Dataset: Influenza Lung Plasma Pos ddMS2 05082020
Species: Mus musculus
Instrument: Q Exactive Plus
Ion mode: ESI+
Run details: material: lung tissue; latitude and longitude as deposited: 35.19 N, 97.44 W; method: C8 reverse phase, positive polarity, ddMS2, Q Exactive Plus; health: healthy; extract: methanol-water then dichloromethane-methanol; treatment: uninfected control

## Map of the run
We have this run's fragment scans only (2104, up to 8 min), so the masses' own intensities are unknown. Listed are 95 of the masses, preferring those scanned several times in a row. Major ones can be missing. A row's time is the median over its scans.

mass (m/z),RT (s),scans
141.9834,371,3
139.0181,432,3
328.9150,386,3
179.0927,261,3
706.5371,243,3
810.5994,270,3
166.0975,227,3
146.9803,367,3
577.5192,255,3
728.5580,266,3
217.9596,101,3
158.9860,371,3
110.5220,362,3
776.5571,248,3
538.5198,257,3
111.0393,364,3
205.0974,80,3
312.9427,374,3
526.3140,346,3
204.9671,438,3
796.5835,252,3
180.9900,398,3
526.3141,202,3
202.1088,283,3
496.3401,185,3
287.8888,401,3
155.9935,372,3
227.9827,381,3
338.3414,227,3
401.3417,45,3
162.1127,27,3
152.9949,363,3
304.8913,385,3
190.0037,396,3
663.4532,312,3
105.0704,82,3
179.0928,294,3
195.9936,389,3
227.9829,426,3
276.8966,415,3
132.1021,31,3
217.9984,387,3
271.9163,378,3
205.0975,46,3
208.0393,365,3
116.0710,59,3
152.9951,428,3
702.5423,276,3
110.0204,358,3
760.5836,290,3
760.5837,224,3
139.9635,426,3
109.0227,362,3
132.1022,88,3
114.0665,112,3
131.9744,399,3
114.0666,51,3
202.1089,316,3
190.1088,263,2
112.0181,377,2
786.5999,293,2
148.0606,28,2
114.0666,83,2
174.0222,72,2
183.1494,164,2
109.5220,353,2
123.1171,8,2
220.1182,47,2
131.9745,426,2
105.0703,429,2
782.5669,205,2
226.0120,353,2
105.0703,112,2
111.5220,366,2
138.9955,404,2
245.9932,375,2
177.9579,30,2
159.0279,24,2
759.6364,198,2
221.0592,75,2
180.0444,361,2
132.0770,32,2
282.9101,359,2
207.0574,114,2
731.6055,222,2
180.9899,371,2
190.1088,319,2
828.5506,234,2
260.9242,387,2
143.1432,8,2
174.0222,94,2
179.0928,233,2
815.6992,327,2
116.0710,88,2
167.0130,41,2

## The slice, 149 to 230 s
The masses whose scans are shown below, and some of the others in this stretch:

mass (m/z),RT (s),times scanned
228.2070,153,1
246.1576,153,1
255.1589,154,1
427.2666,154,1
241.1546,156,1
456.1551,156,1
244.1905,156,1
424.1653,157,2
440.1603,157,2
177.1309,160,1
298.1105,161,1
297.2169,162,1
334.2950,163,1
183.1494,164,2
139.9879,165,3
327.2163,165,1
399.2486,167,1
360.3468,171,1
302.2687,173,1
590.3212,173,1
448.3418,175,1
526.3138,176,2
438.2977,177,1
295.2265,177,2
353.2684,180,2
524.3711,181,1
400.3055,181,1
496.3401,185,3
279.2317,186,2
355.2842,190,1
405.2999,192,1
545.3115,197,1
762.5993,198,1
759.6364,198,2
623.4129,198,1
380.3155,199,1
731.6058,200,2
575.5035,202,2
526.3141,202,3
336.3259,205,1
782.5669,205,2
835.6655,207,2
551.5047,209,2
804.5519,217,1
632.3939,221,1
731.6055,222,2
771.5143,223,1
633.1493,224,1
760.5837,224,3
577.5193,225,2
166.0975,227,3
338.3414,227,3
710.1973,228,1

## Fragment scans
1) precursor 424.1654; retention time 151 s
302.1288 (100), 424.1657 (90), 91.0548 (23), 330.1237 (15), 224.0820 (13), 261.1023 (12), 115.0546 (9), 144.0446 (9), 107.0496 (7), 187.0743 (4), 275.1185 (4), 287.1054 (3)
By mass alone: 115.0546 C9H7+, 107.0496 C7H7O+, 91.0548 C7H7+.

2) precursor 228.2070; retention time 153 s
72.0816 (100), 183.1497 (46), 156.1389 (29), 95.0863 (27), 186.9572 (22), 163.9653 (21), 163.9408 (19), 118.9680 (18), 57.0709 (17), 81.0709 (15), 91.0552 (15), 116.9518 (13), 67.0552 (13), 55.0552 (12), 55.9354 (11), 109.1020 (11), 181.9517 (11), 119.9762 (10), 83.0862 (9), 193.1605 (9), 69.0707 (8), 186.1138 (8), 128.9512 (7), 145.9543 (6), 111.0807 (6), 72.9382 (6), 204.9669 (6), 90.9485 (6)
The ion is C12H26N3O+. This scan alone may not settle the call. Estimated probability 0.94.
Fragment ions: 55.0552: C4H7+ | 57.0709: C4H9+ | 67.0552: C5H7+ | 69.0707: C5H9+ | 72.0816: C4H10N+ | 81.0709: C6H9+ | 83.0862: C6H11+ | 91.0552: C7H7+ | 95.0863: C7H11+ | 109.1020: C8H13+ | 111.0807: C7H11O+ | 156.1389: C9H18NO+ | 183.1497: C10H19N2O+

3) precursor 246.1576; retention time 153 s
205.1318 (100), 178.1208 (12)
Ion formula probably C12H21N3NaO+. Another ion of the same compound would help confirm this. Estimated probability 0.71.
Fragment ions: 178.1208: C9H17NNaO+ | 205.1318: C10H18N2NaO+

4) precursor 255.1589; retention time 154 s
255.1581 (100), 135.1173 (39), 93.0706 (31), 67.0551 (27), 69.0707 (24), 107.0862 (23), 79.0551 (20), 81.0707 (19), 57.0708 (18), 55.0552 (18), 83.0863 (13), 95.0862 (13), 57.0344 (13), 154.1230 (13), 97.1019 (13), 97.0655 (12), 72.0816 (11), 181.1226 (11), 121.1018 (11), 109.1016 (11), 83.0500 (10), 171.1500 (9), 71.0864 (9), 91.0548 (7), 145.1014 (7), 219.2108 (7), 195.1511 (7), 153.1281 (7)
Mass differences fit C6H10O4 to 109.1016. By mass alone: 153.1281 C10H17O+, 135.1173 C10H15+, 121.1018 C9H13+, 109.1016 C8H13+, 107.0862 C8H11+, 97.1019 C7H13+, 97.0655 C6H9O+, 95.0862 C7H11+, 93.0706 C7H9+, 91.0548 C7H7+, 83.0863 C6H11+, 83.0500 C5H7O+, 81.0707 C6H9+, 79.0551 C6H7+, 72.0816 C4H10N+, 71.0864 C5H11+, 69.0707 C5H9+, 67.0551 C5H7+, 57.0708 C4H9+, 57.0344 C3H5O+, 55.0552 C4H7+.

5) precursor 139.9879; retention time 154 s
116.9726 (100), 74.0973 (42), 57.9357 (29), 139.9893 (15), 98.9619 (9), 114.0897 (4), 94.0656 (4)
Reads as inorganic or metal-containing ion. This scan alone may not settle the call. Estimated probability 0.78.

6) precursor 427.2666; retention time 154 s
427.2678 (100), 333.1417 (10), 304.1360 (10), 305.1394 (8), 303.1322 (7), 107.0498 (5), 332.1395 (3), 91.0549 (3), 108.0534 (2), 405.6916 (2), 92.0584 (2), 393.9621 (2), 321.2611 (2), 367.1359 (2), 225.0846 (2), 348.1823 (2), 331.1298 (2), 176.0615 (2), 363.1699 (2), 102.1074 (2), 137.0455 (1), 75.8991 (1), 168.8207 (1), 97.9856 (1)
The ion is C21H40NaO7+. Another ion of the same compound would help confirm this.

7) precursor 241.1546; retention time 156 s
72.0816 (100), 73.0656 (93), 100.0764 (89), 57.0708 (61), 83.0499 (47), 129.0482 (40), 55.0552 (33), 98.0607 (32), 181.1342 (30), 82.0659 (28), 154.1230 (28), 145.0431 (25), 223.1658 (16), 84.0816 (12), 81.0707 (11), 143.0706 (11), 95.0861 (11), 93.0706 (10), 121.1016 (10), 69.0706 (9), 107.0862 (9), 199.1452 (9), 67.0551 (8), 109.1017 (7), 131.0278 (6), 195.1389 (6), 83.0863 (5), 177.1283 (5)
Ion formula probably C12H21N2O3+. Estimated probability 0.88.
Fragment ions: 55.0552: C4H7+ | 57.0708: C4H9+ | 67.0551: C5H7+ | 69.0706: C5H9+ | 72.0816: C4H10N+ | 73.0656: C4H9O+ | 81.0707: C6H9+ | 82.0659: C5H8N+ | 83.0499: C5H7O+ | 83.0863: C6H11+ | 84.0816: C5H10N+ | 93.0706: C7H9+ | 95.0861: C7H11+ | 98.0607: C5H8NO+ | 100.0764: C5H10NO+ | 107.0862: C8H11+ | 109.1017: C8H13+ | 121.1016: C9H13+ | 143.0706: C7H11O3+ | 154.1230: C9H16NO+ | 181.1342: C10H17N2O+ | 199.1452: C10H19N2O2+

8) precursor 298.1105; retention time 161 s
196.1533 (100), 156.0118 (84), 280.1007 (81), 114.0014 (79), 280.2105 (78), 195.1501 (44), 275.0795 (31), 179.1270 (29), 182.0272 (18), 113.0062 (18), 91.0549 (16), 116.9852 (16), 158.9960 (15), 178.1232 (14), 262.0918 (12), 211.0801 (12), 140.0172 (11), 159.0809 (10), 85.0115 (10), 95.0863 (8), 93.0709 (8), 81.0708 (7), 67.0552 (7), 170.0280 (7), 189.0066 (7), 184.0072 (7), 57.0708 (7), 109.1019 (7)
Mass differences fit H2O to 280.1007, 2 H2O to 262.0918. By mass alone: 109.1019 C8H13+, 95.0863 C7H11+, 93.0709 C7H9+, 91.0549 C7H7+, 81.0708 C6H9+, 67.0552 C5H7+, 57.0708 C4H9+.

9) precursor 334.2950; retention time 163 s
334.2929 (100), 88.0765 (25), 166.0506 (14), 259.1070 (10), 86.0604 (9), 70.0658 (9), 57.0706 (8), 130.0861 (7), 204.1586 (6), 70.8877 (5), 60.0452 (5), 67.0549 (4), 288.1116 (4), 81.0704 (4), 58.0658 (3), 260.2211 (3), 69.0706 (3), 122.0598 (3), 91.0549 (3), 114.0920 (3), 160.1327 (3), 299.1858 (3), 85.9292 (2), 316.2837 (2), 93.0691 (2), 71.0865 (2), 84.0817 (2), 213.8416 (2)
By mass alone: 114.0920 C6H12NO+, 91.0549 C7H7+, 88.0765 C4H10NO+, 86.0604 C4H8NO+, 84.0817 C5H10N+, 81.0704 C6H9+, 71.0865 C5H11+, 70.0658 C4H8N+, 69.0706 C5H9+, 67.0549 C5H7+, 60.0452 C2H6NO+, 58.0658 C3H8N+, 57.0706 C4H9+.

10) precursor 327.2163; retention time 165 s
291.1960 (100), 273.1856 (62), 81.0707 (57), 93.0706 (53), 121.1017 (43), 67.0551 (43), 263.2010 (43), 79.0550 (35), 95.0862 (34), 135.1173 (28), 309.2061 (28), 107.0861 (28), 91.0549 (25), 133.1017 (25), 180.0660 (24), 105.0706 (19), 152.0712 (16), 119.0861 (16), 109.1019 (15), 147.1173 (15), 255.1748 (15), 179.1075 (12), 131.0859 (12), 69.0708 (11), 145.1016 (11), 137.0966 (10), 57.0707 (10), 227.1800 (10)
The ion is C18H31O5+. Estimated probability 1.00.
Fragment ions: 57.0707: C4H9+ | 67.0551: C5H7+ | 69.0708: C5H9+ | 79.0550: C6H7+ | 81.0707: C6H9+ | 91.0549: C7H7+ | 93.0706: C7H9+ | 95.0862: C7H11+ | 105.0706: C8H9+ | 107.0861: C8H11+ | 109.1019: C8H13+ | 119.0861: C9H11+ | 121.1017: C9H13+ | 131.0859: C10H11+ | 133.1017: C10H13+ | 135.1173: C10H15+ | 137.0966: C9H13O+ | 145.1016: C11H13+ | 147.1173: C11H15+ | 179.1075: C11H15O2+ | 227.1800: C17H23+ | 273.1856: C18H25O2+

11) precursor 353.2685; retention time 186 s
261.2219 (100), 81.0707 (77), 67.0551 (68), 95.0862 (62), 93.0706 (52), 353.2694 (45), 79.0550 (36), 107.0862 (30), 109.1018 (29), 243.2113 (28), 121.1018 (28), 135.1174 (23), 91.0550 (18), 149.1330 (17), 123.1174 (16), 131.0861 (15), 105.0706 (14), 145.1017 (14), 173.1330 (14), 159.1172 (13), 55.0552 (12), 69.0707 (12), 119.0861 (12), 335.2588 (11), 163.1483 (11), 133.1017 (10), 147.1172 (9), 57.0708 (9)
Tentatively the lipid MG 18:3 (C21H36O4, [M+H]+). Estimated probability 0.57.
Fragment ions: 55.0552: C4H7+ | 57.0708: C4H9+ | 67.0551: C5H7+ | 69.0707: C5H9+ | 79.0550: C6H7+ | 81.0707: C6H9+ | 91.0550: C7H7+ | 93.0706: C7H9+ | 95.0862: C7H11+ | 105.0706: C8H9+ | 107.0862: C8H11+ | 109.1018: C8H13+ | 119.0861: C9H11+ | 121.1018: C9H13+ | 123.1174: C9H15+ | 131.0861: C10H11+ | 133.1017: C10H13+ | 135.1174: C10H15+ | 145.1017: C11H13+ | 147.1172: C11H15+ | 149.1330: C11H17+ | 159.1172: C12H15+ | 163.1483: C12H19+ | 173.1330: C13H17+ | 243.2113: C18H27+ | 261.2219: C18H29O+ | 335.2588: C21H35O3+ | 353.2694: C21H37O4+ precursor

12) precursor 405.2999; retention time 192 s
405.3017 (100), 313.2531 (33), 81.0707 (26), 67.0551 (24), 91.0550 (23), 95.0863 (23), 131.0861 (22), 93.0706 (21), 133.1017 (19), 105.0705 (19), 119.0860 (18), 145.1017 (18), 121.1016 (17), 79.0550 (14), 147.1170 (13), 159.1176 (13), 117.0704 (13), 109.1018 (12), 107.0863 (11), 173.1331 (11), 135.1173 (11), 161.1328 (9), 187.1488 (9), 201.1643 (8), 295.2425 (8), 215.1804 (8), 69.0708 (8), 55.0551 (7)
The ion is C25H41O4+. Estimated probability 1.00. Likely class: Glycerolipids.
Fragment ions: 55.0551: C4H7+ | 67.0551: C5H7+ | 69.0708: C5H9+ | 79.0550: C6H7+ | 81.0707: C6H9+ | 91.0550: C7H7+ | 93.0706: C7H9+ | 95.0863: C7H11+ | 105.0705: C8H9+ | 107.0863: C8H11+ | 109.1018: C8H13+ | 117.0704: C9H9+ | 119.0860: C9H11+ | 121.1016: C9H13+ | 131.0861: C10H11+ | 133.1017: C10H13+ | 135.1173: C10H15+ | 145.1017: C11H13+ | 147.1170: C11H15+ | 159.1176: C12H15+ | 161.1328: C12H17+ | 173.1331: C13H17+ | 187.1488: C14H19+ | 201.1643: C15H21+ | 215.1804: C16H23+ | 405.3017: C25H41O4+ precursor

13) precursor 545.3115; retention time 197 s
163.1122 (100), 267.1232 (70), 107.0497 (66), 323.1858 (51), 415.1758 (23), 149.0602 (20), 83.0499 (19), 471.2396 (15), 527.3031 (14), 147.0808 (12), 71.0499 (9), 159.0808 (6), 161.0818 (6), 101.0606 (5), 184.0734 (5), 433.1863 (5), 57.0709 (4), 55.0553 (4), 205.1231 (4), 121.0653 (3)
[M+H]+ of C31H44O8, probably CC(C)(C)c1cc(CCC(=O)OCC(CO)(CO)COC(=O)CCc2ccc(O)c(C(C)(C)C)c2)ccc1O. Estimated probability 0.72. Likely class: Benzene and substituted derivatives.
Structure candidates for C31H44O8 [M+H]+, most likely first: CC(C)(C)c1cc(CCC(=O)OCC(CO)(CO)COC(=O)CCc2ccc(O)c(C(C)(C)C)c2)ccc1O 0.72 | none of these 0.28
Fragment ions: 71.0499: C4H7O+ | 83.0499: C5H7O+ | 101.0606: C5H9O2+ | 107.0497: C7H7O+ hydroxybenzyl | 147.0808: C10H11O+ | 149.0602: C9H9O2+ | 159.0808: C11H11O+ | 161.0818: C7H13O4+ | 163.1122: C11H15O+ (*Cc1ccc(O)c(C(C)(C)C)c1) | 471.2396: C27H35O7+ | 527.3031: C31H43O7+

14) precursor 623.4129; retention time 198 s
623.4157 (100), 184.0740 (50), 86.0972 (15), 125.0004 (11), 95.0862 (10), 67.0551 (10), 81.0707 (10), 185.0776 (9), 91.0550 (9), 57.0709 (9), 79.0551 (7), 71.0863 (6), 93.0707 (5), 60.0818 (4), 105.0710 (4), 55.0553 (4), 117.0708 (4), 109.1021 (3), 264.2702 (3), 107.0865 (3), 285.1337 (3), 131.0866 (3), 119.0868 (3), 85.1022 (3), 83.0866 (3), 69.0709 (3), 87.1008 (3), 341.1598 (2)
By mass alone: 131.0866 C10H11+, 119.0868 C9H11+, 117.0708 C9H9+, 109.1021 C8H13+, 107.0865 C8H11+, 105.0710 C8H9+, 95.0862 C7H11+, 93.0707 C7H9+, 91.0550 C7H7+, 86.0972 C5H12N+, 85.1022 C6H13+, 83.0866 C6H11+, 81.0707 C6H9+, 79.0551 C6H7+, 71.0863 C5H11+, 69.0709 C5H9+, 67.0551 C5H7+, 57.0709 C4H9+.

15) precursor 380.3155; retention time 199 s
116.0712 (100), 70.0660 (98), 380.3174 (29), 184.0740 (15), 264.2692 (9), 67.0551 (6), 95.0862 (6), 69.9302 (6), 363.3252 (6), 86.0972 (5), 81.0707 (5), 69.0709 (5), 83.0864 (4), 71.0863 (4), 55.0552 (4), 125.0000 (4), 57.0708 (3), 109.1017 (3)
Tentatively the lipid FA 18:2 amide of valine (C23H41NO3, [M+H]+). Estimated probability 0.58.
Fragment ions: 55.0552: C4H7+ | 67.0551: C5H7+ | 69.0709: C5H9+ | 70.0660: C4H8N+ | 71.0863: C5H11+ | 81.0707: C6H9+ | 83.0864: C6H11+ | 86.0972: C5H12N+ | 95.0862: C7H11+ | 116.0712: C5H10NO2+ | 264.2692: C18H34N+ | 380.3174: C23H42NO3+ precursor

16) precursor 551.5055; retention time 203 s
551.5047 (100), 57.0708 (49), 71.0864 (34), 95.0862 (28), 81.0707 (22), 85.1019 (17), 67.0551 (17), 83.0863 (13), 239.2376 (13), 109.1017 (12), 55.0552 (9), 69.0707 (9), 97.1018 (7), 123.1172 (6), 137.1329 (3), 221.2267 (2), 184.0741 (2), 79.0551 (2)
Ion formula probably C35H67O4+.
Fragment ions: 55.0552: C4H7+ | 57.0708: C4H9+ | 67.0551: C5H7+ | 69.0707: C5H9+ | 71.0864: C5H11+ | 81.0707: C6H9+ | 83.0863: C6H11+ | 85.1019: C6H13+ | 95.0862: C7H11+ | 97.1018: C7H13+ | 109.1017: C8H13+ | 123.1172: C9H15+ | 137.1329: C10H17+ | 221.2267: C16H29+ | 239.2376: C16H31O+ | 551.5047: C35H67O4+ precursor

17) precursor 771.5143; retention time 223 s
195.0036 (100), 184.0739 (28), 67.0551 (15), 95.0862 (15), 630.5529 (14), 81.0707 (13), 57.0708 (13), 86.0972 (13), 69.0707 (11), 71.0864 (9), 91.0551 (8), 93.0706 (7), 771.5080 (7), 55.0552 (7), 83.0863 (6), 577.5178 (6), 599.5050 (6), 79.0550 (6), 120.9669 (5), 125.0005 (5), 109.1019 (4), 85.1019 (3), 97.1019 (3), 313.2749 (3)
By mass alone: 95.0862 C7H11+, 93.0706 C7H9+, 91.0551 C7H7+, 86.0972 C5H12N+, 83.0863 C6H11+, 81.0707 C6H9+, 79.0550 C6H7+, 71.0864 C5H11+, 69.0707 C5H9+, 67.0551 C5H7+, 57.0708 C4H9+, 55.0552 C4H7+.

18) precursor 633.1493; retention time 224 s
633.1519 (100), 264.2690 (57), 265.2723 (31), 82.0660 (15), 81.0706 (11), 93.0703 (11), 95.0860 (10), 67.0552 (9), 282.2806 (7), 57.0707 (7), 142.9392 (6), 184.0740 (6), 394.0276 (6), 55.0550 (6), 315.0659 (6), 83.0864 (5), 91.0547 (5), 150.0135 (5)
By mass alone: 95.0860 C7H11+, 93.0703 C7H9+, 91.0547 C7H7+, 83.0864 C6H11+, 82.0660 C5H8N+, 81.0706 C6H9+, 67.0552 C5H7+, 57.0707 C4H9+, 55.0550 C4H7+.

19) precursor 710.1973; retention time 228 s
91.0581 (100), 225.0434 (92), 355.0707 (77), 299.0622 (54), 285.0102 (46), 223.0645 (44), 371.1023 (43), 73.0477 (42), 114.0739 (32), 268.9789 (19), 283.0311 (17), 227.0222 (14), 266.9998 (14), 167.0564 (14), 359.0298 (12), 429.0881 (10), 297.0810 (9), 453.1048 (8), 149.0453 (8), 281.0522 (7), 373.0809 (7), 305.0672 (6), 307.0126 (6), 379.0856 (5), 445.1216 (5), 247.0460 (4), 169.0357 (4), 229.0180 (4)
Reads as siloxane background ion. Estimated probability 0.95.

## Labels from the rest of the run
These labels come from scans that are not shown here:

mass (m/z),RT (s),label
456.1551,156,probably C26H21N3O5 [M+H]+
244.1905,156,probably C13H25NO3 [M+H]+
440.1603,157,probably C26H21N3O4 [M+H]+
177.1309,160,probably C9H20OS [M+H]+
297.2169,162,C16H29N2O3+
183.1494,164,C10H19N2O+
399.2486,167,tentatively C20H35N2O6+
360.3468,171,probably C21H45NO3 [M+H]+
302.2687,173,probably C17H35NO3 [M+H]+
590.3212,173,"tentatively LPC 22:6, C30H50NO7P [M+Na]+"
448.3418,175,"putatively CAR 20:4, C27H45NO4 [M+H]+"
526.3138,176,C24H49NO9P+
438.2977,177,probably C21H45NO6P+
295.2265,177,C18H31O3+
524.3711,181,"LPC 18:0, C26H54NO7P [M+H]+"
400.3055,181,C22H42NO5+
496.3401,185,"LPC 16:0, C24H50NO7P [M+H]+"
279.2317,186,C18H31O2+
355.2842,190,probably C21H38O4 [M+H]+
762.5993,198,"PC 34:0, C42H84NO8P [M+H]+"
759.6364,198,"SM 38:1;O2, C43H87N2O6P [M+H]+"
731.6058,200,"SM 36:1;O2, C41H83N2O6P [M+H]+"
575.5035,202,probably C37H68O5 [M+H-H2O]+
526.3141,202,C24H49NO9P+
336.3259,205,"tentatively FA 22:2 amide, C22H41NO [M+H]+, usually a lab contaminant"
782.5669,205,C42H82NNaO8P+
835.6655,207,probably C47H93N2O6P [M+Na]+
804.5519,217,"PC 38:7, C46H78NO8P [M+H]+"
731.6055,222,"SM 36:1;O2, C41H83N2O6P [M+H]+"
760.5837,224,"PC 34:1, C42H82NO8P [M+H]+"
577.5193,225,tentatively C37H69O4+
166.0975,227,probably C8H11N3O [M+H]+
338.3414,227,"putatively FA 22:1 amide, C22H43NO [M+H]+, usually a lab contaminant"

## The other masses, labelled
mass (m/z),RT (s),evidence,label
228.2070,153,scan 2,probably C12H26N3O+
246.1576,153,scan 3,tentatively C12H21N3NaO+
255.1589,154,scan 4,unassigned
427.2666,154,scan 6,probably C21H40NaO7+
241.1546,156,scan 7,tentatively C12H21N2O3+
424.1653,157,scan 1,unassigned
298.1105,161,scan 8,unassigned
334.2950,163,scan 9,unassigned
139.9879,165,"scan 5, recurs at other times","probably an inorganic or metal-containing ion (perhaps background, or a peak's tail)"
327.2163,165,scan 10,C18H31O5+
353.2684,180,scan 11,"tentatively MG 18:3, C21H36O4 [M+H]+"
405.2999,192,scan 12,C25H41O4+
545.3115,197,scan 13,"likely CC(C)(C)c1cc(CCC(=O)OCC(CO)(CO)COC(=O)CCc2ccc(O)c(C(C)(C)C)c2)ccc1O, C31H44O8 [M+H]+, usually a lab contaminant"
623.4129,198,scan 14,unassigned
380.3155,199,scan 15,"tentatively FA 18:2 amide of valine, C23H41NO3 [M+H]+"
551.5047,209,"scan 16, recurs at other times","tentatively C35H67O4+ (perhaps background, or a peak's tail)"
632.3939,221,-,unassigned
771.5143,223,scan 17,unassigned
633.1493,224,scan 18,unassigned
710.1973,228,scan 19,probably a siloxane background ion